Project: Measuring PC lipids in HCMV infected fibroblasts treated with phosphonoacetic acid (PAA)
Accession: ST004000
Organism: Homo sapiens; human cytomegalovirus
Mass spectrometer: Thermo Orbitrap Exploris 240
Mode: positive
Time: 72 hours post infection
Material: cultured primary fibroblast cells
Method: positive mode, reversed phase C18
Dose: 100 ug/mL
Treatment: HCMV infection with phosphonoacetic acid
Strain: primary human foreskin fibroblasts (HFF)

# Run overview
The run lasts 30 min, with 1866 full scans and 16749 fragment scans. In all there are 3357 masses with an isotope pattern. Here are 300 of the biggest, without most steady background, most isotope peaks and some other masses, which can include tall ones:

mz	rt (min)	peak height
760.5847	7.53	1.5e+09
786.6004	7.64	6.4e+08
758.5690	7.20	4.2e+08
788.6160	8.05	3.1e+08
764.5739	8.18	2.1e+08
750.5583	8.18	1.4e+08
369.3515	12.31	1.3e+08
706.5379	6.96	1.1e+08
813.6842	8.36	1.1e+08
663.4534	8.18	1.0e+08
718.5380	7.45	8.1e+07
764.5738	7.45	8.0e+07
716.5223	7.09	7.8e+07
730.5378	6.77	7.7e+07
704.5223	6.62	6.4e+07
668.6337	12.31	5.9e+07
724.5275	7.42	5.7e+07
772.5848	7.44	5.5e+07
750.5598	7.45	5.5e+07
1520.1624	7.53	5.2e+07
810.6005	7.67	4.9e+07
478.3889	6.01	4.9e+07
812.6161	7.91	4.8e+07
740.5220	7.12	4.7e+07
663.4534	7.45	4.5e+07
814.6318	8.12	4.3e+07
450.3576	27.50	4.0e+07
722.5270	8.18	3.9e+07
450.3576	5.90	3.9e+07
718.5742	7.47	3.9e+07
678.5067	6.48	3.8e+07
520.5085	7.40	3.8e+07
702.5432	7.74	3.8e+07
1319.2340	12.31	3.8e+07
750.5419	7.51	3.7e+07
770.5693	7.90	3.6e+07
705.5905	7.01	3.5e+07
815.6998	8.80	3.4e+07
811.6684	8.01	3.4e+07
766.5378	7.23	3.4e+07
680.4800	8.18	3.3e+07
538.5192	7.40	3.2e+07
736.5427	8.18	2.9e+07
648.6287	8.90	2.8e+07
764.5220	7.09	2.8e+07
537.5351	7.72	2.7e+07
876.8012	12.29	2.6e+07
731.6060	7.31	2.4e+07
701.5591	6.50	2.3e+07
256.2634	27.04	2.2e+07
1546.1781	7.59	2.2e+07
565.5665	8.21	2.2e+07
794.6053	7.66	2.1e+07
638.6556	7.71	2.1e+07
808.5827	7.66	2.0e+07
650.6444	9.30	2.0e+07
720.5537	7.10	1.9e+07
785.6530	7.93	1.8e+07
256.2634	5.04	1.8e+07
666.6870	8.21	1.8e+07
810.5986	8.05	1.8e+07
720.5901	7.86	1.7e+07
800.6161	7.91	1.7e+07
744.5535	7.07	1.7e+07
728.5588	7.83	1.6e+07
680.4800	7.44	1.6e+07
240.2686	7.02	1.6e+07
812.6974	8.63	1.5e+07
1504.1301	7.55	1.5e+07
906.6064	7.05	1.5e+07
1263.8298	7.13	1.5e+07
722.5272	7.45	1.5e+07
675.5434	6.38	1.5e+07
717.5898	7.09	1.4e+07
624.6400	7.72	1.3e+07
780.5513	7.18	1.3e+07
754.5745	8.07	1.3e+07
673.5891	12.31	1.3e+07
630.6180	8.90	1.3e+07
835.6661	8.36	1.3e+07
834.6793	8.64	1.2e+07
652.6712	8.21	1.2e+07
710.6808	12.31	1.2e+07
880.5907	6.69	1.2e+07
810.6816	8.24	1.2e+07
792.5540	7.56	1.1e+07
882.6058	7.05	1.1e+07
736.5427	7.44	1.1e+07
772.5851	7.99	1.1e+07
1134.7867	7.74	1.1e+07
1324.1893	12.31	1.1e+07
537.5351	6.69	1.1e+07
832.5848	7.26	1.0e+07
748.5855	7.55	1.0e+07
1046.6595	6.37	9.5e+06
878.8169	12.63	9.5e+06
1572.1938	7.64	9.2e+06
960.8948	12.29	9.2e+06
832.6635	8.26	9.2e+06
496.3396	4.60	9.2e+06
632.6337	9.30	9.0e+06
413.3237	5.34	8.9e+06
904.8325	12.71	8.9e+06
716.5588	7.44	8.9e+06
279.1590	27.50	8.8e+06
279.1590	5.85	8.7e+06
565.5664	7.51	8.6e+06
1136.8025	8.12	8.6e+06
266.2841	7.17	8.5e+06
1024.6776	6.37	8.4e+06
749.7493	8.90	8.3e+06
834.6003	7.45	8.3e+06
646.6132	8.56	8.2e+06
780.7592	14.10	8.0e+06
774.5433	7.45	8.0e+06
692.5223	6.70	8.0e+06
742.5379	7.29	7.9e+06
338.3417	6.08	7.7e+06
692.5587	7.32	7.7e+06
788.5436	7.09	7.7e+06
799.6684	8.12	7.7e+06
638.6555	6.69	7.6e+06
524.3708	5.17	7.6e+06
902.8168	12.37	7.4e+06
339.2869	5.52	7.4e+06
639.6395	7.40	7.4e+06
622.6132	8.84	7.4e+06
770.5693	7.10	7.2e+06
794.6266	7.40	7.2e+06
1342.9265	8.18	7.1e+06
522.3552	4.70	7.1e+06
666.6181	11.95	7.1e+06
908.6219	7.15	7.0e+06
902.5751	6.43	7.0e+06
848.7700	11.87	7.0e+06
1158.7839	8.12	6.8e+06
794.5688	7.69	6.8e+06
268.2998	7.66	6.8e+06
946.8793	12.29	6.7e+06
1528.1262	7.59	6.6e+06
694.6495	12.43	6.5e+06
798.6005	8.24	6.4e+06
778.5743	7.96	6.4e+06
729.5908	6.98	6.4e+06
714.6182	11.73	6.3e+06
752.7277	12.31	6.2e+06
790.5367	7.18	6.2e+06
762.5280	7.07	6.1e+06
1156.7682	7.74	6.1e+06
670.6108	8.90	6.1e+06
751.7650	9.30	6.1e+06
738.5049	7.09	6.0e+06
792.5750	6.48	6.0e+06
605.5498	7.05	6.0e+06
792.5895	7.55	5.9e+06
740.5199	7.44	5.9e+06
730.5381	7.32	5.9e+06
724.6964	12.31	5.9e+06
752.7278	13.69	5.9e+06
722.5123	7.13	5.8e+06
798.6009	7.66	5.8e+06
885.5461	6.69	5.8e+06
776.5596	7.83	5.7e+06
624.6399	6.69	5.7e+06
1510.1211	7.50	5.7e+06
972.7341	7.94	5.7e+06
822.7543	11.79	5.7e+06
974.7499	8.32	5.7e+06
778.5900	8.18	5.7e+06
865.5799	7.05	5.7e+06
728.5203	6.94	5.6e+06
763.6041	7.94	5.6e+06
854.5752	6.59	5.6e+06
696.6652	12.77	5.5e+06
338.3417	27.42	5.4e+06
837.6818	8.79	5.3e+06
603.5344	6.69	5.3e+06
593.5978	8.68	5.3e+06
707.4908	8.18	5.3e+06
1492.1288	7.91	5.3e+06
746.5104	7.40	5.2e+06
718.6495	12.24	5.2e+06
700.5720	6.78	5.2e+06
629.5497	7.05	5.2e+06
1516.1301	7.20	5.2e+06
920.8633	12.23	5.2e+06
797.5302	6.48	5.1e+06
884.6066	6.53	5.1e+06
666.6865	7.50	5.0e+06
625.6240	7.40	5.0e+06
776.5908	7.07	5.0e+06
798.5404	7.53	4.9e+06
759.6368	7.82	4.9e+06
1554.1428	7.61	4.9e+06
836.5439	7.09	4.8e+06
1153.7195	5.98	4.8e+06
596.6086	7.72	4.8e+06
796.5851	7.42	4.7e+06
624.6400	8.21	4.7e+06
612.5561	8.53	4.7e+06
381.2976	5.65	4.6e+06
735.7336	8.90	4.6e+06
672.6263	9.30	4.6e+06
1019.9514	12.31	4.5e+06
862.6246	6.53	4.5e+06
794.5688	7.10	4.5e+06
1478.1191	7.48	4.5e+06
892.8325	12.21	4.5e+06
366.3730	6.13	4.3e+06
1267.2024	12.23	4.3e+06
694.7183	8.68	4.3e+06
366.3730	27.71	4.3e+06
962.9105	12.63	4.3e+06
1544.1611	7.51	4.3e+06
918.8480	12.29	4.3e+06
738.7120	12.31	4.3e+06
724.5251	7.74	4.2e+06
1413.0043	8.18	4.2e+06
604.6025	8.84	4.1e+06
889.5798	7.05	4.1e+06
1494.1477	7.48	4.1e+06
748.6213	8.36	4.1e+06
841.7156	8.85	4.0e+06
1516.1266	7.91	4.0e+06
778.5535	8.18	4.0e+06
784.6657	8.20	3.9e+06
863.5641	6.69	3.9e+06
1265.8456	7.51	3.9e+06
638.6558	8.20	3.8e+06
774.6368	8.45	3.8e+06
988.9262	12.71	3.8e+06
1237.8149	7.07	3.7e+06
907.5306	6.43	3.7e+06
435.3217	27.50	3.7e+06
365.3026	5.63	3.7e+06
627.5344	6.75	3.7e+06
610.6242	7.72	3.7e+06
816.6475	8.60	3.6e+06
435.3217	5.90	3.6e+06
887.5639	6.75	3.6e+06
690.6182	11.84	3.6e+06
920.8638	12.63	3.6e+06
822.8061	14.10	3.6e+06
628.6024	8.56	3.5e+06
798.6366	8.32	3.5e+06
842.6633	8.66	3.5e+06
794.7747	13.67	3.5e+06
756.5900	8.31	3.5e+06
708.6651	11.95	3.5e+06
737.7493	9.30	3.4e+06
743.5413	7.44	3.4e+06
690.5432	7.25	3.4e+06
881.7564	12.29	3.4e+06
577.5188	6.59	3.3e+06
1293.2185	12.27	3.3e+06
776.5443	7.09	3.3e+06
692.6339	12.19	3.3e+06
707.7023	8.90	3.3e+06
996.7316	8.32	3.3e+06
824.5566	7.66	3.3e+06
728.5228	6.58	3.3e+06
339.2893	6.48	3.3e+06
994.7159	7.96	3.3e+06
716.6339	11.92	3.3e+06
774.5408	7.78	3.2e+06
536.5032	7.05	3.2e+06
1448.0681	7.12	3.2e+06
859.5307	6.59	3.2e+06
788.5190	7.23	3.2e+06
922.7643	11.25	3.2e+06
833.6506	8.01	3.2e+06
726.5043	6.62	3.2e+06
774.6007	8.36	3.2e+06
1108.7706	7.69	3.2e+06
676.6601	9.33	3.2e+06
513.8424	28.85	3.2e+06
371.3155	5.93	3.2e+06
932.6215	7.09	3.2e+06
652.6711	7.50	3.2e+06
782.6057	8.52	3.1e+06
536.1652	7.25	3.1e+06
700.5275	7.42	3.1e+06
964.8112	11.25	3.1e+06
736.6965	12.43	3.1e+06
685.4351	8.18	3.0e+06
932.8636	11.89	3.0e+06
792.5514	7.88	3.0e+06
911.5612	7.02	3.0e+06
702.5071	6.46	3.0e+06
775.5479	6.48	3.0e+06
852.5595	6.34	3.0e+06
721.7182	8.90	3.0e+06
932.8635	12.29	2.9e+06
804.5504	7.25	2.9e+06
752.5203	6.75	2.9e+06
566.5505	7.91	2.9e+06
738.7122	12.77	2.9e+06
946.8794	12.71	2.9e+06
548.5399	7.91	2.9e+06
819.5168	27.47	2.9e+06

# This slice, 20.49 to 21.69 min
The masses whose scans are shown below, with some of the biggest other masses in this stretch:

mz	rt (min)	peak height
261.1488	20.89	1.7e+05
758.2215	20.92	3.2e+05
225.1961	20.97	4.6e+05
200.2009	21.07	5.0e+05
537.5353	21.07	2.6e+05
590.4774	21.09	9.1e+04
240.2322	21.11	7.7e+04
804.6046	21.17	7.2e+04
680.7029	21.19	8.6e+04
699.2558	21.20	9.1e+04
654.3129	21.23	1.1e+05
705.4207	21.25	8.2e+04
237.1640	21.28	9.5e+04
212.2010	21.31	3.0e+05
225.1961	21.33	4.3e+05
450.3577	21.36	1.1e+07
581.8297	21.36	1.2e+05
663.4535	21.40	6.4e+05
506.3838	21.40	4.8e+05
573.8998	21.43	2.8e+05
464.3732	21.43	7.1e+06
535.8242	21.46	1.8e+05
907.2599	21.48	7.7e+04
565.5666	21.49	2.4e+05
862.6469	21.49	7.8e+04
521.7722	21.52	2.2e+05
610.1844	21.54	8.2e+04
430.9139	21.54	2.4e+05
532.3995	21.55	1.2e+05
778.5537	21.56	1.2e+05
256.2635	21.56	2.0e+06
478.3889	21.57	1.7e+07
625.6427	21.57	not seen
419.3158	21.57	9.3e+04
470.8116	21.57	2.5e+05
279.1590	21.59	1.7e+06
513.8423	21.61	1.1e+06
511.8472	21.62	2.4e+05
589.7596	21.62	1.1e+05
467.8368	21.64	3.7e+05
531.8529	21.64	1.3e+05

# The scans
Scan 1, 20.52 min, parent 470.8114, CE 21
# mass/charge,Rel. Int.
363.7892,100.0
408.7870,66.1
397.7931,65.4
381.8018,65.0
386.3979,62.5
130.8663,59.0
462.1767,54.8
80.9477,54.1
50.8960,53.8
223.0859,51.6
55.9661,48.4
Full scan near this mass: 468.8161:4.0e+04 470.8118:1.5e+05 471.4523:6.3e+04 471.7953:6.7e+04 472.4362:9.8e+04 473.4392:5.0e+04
Reads as inorganic or metal-containing ion.

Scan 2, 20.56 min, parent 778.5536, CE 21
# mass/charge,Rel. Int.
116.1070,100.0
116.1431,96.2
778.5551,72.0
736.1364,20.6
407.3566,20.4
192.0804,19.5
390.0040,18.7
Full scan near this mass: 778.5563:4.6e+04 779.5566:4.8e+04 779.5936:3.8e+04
No confident formula. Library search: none.

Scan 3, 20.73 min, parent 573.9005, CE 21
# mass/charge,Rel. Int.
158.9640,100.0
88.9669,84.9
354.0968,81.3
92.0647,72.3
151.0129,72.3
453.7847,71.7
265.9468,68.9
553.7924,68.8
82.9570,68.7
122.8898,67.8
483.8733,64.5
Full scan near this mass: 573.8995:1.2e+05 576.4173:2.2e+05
Reads as inorganic or metal-containing ion.

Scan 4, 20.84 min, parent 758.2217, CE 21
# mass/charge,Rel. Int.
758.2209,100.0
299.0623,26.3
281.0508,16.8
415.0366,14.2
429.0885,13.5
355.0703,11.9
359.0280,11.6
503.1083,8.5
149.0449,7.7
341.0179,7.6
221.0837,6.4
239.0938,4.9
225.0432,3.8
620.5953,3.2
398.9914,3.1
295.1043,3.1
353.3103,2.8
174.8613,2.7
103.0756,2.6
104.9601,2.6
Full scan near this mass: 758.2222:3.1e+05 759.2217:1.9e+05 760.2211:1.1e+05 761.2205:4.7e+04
No confident formula. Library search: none.

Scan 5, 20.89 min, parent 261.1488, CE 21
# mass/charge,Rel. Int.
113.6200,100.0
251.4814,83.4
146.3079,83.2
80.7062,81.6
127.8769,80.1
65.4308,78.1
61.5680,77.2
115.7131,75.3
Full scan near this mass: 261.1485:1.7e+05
Ion formula probably C16H21O3+. This ion alone may not settle the call. Some main peaks are unassigned, so the spectrum may be mixed.

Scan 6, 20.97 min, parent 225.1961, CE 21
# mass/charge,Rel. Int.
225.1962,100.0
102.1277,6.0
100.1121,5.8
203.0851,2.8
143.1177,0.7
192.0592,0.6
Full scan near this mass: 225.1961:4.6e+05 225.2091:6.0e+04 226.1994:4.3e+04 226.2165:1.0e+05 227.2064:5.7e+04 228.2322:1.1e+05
Tentatively Dicyclohexylurea, O=C(NC1CCCCC1)NC1CCCCC1 (C13H24N2O, [M+H]+).
Peak formulas, by exact mass:
- m/z 100.1121 C6H14N+
- m/z 102.1277 C6H16N+
- m/z 143.1177 C7H15N2O+ (C6H10 lost)
- m/z 225.1962 precursor
Possible structures for C13H24N2O [M+H]+ (probability):
- Dicyclohexylurea, O=C(NC1CCCCC1)NC1CCCCC1: 0.53
- none of these: 0.47

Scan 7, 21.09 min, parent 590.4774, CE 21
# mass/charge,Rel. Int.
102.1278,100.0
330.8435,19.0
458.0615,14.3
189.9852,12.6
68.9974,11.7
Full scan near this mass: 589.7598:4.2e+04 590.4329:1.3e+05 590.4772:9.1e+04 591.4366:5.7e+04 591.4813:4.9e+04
Ranked ion formulas (unconfirmed): C36H64NO5+ 0.63. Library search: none. The spectrum may be mixed.

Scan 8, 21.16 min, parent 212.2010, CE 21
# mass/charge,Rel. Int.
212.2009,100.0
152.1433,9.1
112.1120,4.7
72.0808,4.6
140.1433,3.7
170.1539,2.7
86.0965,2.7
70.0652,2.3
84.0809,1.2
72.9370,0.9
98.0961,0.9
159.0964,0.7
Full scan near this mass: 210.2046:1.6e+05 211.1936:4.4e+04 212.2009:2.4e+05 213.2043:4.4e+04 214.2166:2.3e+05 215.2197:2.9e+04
Ion formula C13H26NO+; adduct and structure open.
Peak formulas, by exact mass:
- m/z 70.0652 C4H8N+
- m/z 72.0808 C4H10N+
- m/z 84.0809 C5H10N+
- m/z 86.0965 C5H12N+
- m/z 98.0961 C6H12N+
- m/z 112.1120 C7H14N+
- m/z 140.1433 C9H18N+ (C4H8O lost)
- m/z 152.1433 C10H18N+ (C3H8O lost)
- m/z 170.1539 C10H20NO+ (C3H6 lost)
- m/z 212.2009 precursor

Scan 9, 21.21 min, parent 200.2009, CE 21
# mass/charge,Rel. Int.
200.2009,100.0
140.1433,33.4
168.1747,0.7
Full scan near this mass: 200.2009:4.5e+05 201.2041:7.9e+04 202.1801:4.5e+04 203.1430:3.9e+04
Ion formula C12H26NO+; adduct and structure open.
Peak formulas, by exact mass:
- m/z 140.1433 C9H18N+ (C3H8O lost)
- m/z 200.2009 precursor

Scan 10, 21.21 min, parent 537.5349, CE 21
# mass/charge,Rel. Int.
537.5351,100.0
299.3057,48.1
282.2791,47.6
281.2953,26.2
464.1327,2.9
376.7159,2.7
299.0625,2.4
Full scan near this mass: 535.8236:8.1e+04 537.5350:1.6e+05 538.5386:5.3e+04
Ion formula C34H69N2O2+; adduct and structure open. Likely class: Fatty Acyls.
Peak formulas, by exact mass:
- m/z 281.2953 C18H37N2+
- m/z 282.2791 C18H36NO+
- m/z 299.3057 C18H39N2O+
- m/z 537.5351 precursor

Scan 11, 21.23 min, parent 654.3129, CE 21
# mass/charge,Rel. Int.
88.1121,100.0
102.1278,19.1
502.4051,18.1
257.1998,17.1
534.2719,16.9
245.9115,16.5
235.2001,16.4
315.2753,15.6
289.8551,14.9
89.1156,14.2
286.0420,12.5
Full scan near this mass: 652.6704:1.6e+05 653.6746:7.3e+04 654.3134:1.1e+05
No confident formula. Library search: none.

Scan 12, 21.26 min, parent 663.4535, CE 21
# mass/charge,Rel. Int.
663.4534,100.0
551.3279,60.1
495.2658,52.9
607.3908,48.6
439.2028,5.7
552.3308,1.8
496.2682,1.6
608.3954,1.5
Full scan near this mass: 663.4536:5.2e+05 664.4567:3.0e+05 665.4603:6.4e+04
Neutral formula C42H63O4P ([M+H]+); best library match Tris(2,4-di-tert-butylphenyl)phosphate, SMILES CC(C)(C)c1ccc(OP(=O)(Oc2ccc(C(C)(C)C)cc2C(C)(C)C)Oc2ccc(C(C)(C)C)cc2C(C)(C)C)c(C(C)(C)C)c1.
Peak formulas, by exact mass:
- m/z 439.2028 C26H32O4P+
- m/z 495.2658 C30H40O4P+
- m/z 551.3279 C34H48O4P+
- m/z 607.3908 C38H56O4P+ (C4H8 lost)
- m/z 663.4534 precursor

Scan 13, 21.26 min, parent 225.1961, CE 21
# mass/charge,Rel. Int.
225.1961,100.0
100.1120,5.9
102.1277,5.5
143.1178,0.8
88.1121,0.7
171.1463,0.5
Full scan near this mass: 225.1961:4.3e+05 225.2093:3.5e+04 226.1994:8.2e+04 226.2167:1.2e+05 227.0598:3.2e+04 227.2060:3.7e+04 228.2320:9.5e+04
[M+H]+ of C13H24N2O: Dicyclohexylurea, O=C(NC1CCCCC1)NC1CCCCC1. Likely class: Organic carbonic acids and derivatives.
Peak formulas, by exact mass:
- m/z 88.1121 C5H14N+
- m/z 100.1120 C6H14N+ (*NC1CCCCC1)
- m/z 102.1277 C6H16N+
- m/z 143.1178 C7H15N2O+ (*NC(=O)NC1CCCCC1)
- m/z 225.1961 precursor
Possible structures for C13H24N2O [M+H]+ (probability):
- Dicyclohexylurea, O=C(NC1CCCCC1)NC1CCCCC1: 0.92
- none of these: 0.08

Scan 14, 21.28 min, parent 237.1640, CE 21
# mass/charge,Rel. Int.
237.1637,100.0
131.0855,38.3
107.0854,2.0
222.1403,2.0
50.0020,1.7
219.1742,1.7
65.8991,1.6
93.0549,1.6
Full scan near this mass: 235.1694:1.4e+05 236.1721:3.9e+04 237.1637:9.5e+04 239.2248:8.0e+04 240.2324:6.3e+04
Ion formula C18H21+; adduct and structure open.
Peak formulas, by exact mass:
- m/z 107.0854 C8H11+
- m/z 131.0855 C10H11+
- m/z 237.1637 precursor
Possible structures (probability):
- 1,1-bis(3,5-dimethylphenyl)ethanol, Cc1cc(C)cc(C(C)(O)c2cc(C)cc(C)c2)c1 as [M+H-H2O]+: 0.08
- 4-[1-(3,4-dimethylphenyl)ethenyl]-1,2-dimethylbenzene, C=C(c1ccc(C)c(C)c1)c1ccc(C)c(C)c1 as [M+H]+: 0.05
- 1-[1-(3,5-dimethylphenyl)ethenyl]-3,5-dimethylbenzene, C=C(c1cc(C)cc(C)c1)c1cc(C)cc(C)c1 as [M+H]+: 0.04
- 1,1-bis(2,5-dimethylphenyl)ethanol, Cc1ccc(C)c(C(C)(O)c2cc(C)ccc2C)c1 as [M+H-H2O]+: 0.03
- none of these: 0.80

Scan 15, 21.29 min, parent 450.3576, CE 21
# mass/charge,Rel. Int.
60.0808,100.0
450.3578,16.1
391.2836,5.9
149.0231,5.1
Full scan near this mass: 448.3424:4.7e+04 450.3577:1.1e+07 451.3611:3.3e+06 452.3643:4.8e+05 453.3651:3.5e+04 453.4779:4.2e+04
Ion formula C27H48NO4+; adduct and structure open.
Peak formulas, by exact mass:
- m/z 60.0808 C3H10N+
- m/z 149.0231 C8H5O3+
- m/z 391.2836 C24H39O4+ (C3H9N lost)
- m/z 450.3578 precursor

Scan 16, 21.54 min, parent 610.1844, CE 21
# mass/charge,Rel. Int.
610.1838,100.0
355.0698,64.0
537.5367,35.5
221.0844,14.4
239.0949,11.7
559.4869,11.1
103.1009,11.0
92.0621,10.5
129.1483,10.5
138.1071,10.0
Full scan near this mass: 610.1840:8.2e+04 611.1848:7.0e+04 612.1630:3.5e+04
Reads as siloxane background ion. A better scan would help confirm this.

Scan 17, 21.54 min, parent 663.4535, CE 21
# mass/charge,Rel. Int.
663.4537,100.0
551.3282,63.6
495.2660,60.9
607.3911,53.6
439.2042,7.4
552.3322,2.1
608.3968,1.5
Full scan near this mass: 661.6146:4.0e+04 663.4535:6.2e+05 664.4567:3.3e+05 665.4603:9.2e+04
Likely Tris(2,4-di-tert-butylphenyl)phosphate, CC(C)(C)c1ccc(OP(=O)(Oc2ccc(C(C)(C)C)cc2C(C)(C)C)Oc2ccc(C(C)(C)C)cc2C(C)(C)C)c(C(C)(C)C)c1 (C42H63O4P, [M+H]+). Likely class: Organic phosphoric acids and derivatives.
Peak formulas, by exact mass:
- m/z 439.2042 C26H32O4P+
- m/z 495.2660 C30H40O4P+
- m/z 551.3282 C34H48O4P+
- m/z 607.3911 C38H56O4P+ (C4H8 lost)
- m/z 663.4537 precursor
Possible structures for C42H63O4P [M+H]+ (probability):
- Tris(2,4-di-tert-butylphenyl)phosphate, CC(C)(C)c1ccc(OP(=O)(Oc2ccc(C(C)(C)C)cc2C(C)(C)C)Oc2ccc(C(C)(C)C)cc2C(C)(C)C)c(C(C)(C)C)c1: 0.81
- none of these: 0.19

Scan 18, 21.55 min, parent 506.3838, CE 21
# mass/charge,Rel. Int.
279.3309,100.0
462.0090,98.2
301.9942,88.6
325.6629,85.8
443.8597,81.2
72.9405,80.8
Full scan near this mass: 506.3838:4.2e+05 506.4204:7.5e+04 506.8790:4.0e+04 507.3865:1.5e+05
Ion formula C30H52NO5+; adduct and structure open. A better scan would help confirm this. Some main peaks are unassigned, so the spectrum may be mixed.

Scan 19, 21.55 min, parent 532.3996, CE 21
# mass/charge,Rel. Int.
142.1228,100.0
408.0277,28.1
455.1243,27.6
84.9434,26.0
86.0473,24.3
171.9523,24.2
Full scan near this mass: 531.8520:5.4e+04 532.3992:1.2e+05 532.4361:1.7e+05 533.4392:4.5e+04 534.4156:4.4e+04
Ion formula probably C32H54NO5+. Some main peaks are unassigned, so the spectrum may be mixed. The spectrum may be mixed.

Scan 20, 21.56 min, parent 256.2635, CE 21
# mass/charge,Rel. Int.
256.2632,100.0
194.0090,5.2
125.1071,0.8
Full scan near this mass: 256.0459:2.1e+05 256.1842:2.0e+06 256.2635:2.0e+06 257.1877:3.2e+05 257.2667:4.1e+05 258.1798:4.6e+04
Ion formula C16H34NO+; adduct and structure open. Possibly formed in the source. The spectrum may be mixed.

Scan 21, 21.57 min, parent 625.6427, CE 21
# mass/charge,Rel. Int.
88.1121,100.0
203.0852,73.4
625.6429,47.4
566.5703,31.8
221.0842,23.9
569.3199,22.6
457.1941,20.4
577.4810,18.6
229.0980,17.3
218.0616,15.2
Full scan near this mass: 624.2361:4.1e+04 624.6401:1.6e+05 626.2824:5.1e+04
Mass differences fit C3H9N to 566.5703. No confident formula. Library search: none.

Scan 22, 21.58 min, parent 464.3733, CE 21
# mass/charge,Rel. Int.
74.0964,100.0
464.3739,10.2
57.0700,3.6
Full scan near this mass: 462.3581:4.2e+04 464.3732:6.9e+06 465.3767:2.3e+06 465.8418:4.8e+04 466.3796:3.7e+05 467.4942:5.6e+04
Ion formula probably C28H50NO4+.
Peak formulas, by exact mass:
- m/z 74.0964 C4H12N+
- m/z 464.3739 precursor

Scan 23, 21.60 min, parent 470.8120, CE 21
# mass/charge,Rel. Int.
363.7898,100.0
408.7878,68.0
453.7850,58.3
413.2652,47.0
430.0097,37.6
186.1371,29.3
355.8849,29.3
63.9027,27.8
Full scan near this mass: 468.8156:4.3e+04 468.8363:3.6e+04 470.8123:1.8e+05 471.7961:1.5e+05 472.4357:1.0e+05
Reads as inorganic or metal-containing ion.

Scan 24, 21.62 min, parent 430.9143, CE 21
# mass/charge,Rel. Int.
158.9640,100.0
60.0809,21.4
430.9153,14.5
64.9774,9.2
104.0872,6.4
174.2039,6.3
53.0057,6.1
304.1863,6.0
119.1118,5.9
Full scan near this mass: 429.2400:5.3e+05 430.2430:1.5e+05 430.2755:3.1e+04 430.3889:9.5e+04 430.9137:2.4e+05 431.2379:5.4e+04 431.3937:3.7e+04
Reads as salt cluster ion. A better scan would help confirm this. The spectrum may be mixed.

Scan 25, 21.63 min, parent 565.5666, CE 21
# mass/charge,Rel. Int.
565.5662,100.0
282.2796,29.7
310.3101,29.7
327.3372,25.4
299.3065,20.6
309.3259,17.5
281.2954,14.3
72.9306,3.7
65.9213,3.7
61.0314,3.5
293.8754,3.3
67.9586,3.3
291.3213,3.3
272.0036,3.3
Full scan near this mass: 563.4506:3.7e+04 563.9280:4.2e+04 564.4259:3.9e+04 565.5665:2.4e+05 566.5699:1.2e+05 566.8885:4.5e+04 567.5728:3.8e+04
Likely N-[2-(hexadecanoylamino)ethyl]octadecanamide, CCCCCCCCCCCCCCCCCC(=O)NCCNC(=O)CCCCCCCCCCCCCCC or a close isomer (C36H72N2O2, [M+H]+).
Peak formulas, by exact mass:
- m/z 281.2954 C18H37N2+
- m/z 282.2796 C18H36NO+
- m/z 299.3065 C18H39N2O+
- m/z 309.3259 C20H41N2+
- m/z 310.3101 C20H40NO+
- m/z 327.3372 C20H43N2O+
- m/z 565.5662 precursor

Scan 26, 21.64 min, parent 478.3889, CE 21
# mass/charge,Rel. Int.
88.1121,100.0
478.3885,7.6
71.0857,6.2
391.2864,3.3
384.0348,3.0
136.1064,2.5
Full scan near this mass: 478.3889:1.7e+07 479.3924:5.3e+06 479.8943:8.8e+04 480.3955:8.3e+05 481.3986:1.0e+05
Ion formula probably C29H52NO4+.
Peak formulas, by exact mass:
- m/z 71.0857 C5H11+
- m/z 88.1121 C5H14N+
- m/z 478.3885 precursor

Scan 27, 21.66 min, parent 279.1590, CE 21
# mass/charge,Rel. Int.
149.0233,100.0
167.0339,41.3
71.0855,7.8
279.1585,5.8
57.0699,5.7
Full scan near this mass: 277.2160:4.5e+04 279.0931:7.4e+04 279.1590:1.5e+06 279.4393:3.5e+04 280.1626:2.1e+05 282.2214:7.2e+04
Tentatively MEHP, CCCCC(CC)COC(=O)c1ccccc1C(=O)O (C16H22O4, [M+H]+).
Peak formulas, by exact mass:
- m/z 57.0699 C4H9+
- m/z 71.0855 C5H11+
- m/z 149.0233 C8H5O3+
- m/z 167.0339 C8H7O4+
- m/z 279.1585 precursor
Possible structures for C16H22O4 [M+H]+ (probability):
- MEHP, CCCCC(CC)COC(=O)c1ccccc1C(=O)O: 0.67
- Octyl hydrogen phthalate, CCCCCCCCOC(=O)c1ccccc1C(=O)O: 0.04
- none of these: 0.29

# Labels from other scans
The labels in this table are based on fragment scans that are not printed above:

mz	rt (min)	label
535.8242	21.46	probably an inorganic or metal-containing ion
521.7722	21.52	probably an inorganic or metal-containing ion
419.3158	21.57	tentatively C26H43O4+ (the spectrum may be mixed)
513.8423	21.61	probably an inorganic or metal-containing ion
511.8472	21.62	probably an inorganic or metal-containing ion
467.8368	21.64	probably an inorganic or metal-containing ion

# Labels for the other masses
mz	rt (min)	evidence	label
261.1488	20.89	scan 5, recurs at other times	tentatively C16H21O3+ (the spectrum may be mixed) (perhaps background, or a peak's tail)
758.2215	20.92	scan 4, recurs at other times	unknown (perhaps background, or a peak's tail)
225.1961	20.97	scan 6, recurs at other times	tentatively Dicyclohexylurea, C13H24N2O [M+H]+, usually a lab contaminant (perhaps background, or a peak's tail)
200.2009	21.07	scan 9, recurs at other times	C12H26NO+ (perhaps background, or a peak's tail)
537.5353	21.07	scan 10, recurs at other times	C34H69N2O2+ (perhaps background, or a peak's tail)
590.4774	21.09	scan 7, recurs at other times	unknown (perhaps background, or a peak's tail)
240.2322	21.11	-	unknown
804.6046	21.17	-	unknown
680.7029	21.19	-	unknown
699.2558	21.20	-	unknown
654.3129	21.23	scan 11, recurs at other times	unknown (perhaps background, or a peak's tail)
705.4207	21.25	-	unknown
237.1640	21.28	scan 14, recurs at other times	C18H21+ (perhaps background, or a peak's tail)
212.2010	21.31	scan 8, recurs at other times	C13H26NO+ (perhaps background, or a peak's tail)
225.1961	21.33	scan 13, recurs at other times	Dicyclohexylurea, C13H24N2O [M+H]+, usually a lab contaminant (perhaps background, or a peak's tail)
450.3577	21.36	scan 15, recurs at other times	C27H48NO4+ (perhaps background, or a peak's tail)
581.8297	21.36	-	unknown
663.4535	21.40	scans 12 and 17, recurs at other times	putatively Tris(2,4-di-tert-butylphenyl)phosphate, C42H63O4P [M+H]+, usually a lab contaminant (perhaps background, or a peak's tail)
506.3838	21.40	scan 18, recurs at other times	probably C30H52NO5+ (the spectrum may be mixed) (perhaps background, or a peak's tail)
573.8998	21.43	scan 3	probably an inorganic or metal-containing ion
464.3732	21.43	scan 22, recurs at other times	tentatively C28H50NO4+ (perhaps background, or a peak's tail)
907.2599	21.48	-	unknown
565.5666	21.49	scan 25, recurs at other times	likely N-[2-(hexadecanoylamino)ethyl]octadecanamide or an isomer, C36H72N2O2 [M+H]+, usually a lab contaminant (perhaps background, or a peak's tail)
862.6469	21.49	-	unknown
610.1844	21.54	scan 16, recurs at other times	probably a siloxane background ion (perhaps background, or a peak's tail)
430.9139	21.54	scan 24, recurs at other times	probably a salt cluster ion (perhaps background, or a peak's tail)
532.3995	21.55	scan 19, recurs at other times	tentatively C32H54NO5+ (the spectrum may be mixed) (perhaps background, or a peak's tail)
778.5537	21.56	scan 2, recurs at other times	unknown (perhaps background, or a peak's tail)
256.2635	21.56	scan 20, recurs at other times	probably C16H34NO+ (the spectrum may be mixed) (perhaps background, or a peak's tail)
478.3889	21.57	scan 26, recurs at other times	tentatively C29H52NO4+ (perhaps background, or a peak's tail)
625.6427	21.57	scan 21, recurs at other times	unknown (perhaps background, or a peak's tail)
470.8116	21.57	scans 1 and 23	probably an inorganic or metal-containing ion
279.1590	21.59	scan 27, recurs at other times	tentatively MEHP, C16H22O4 [M+H]+, usually a lab contaminant (perhaps background, or a peak's tail)
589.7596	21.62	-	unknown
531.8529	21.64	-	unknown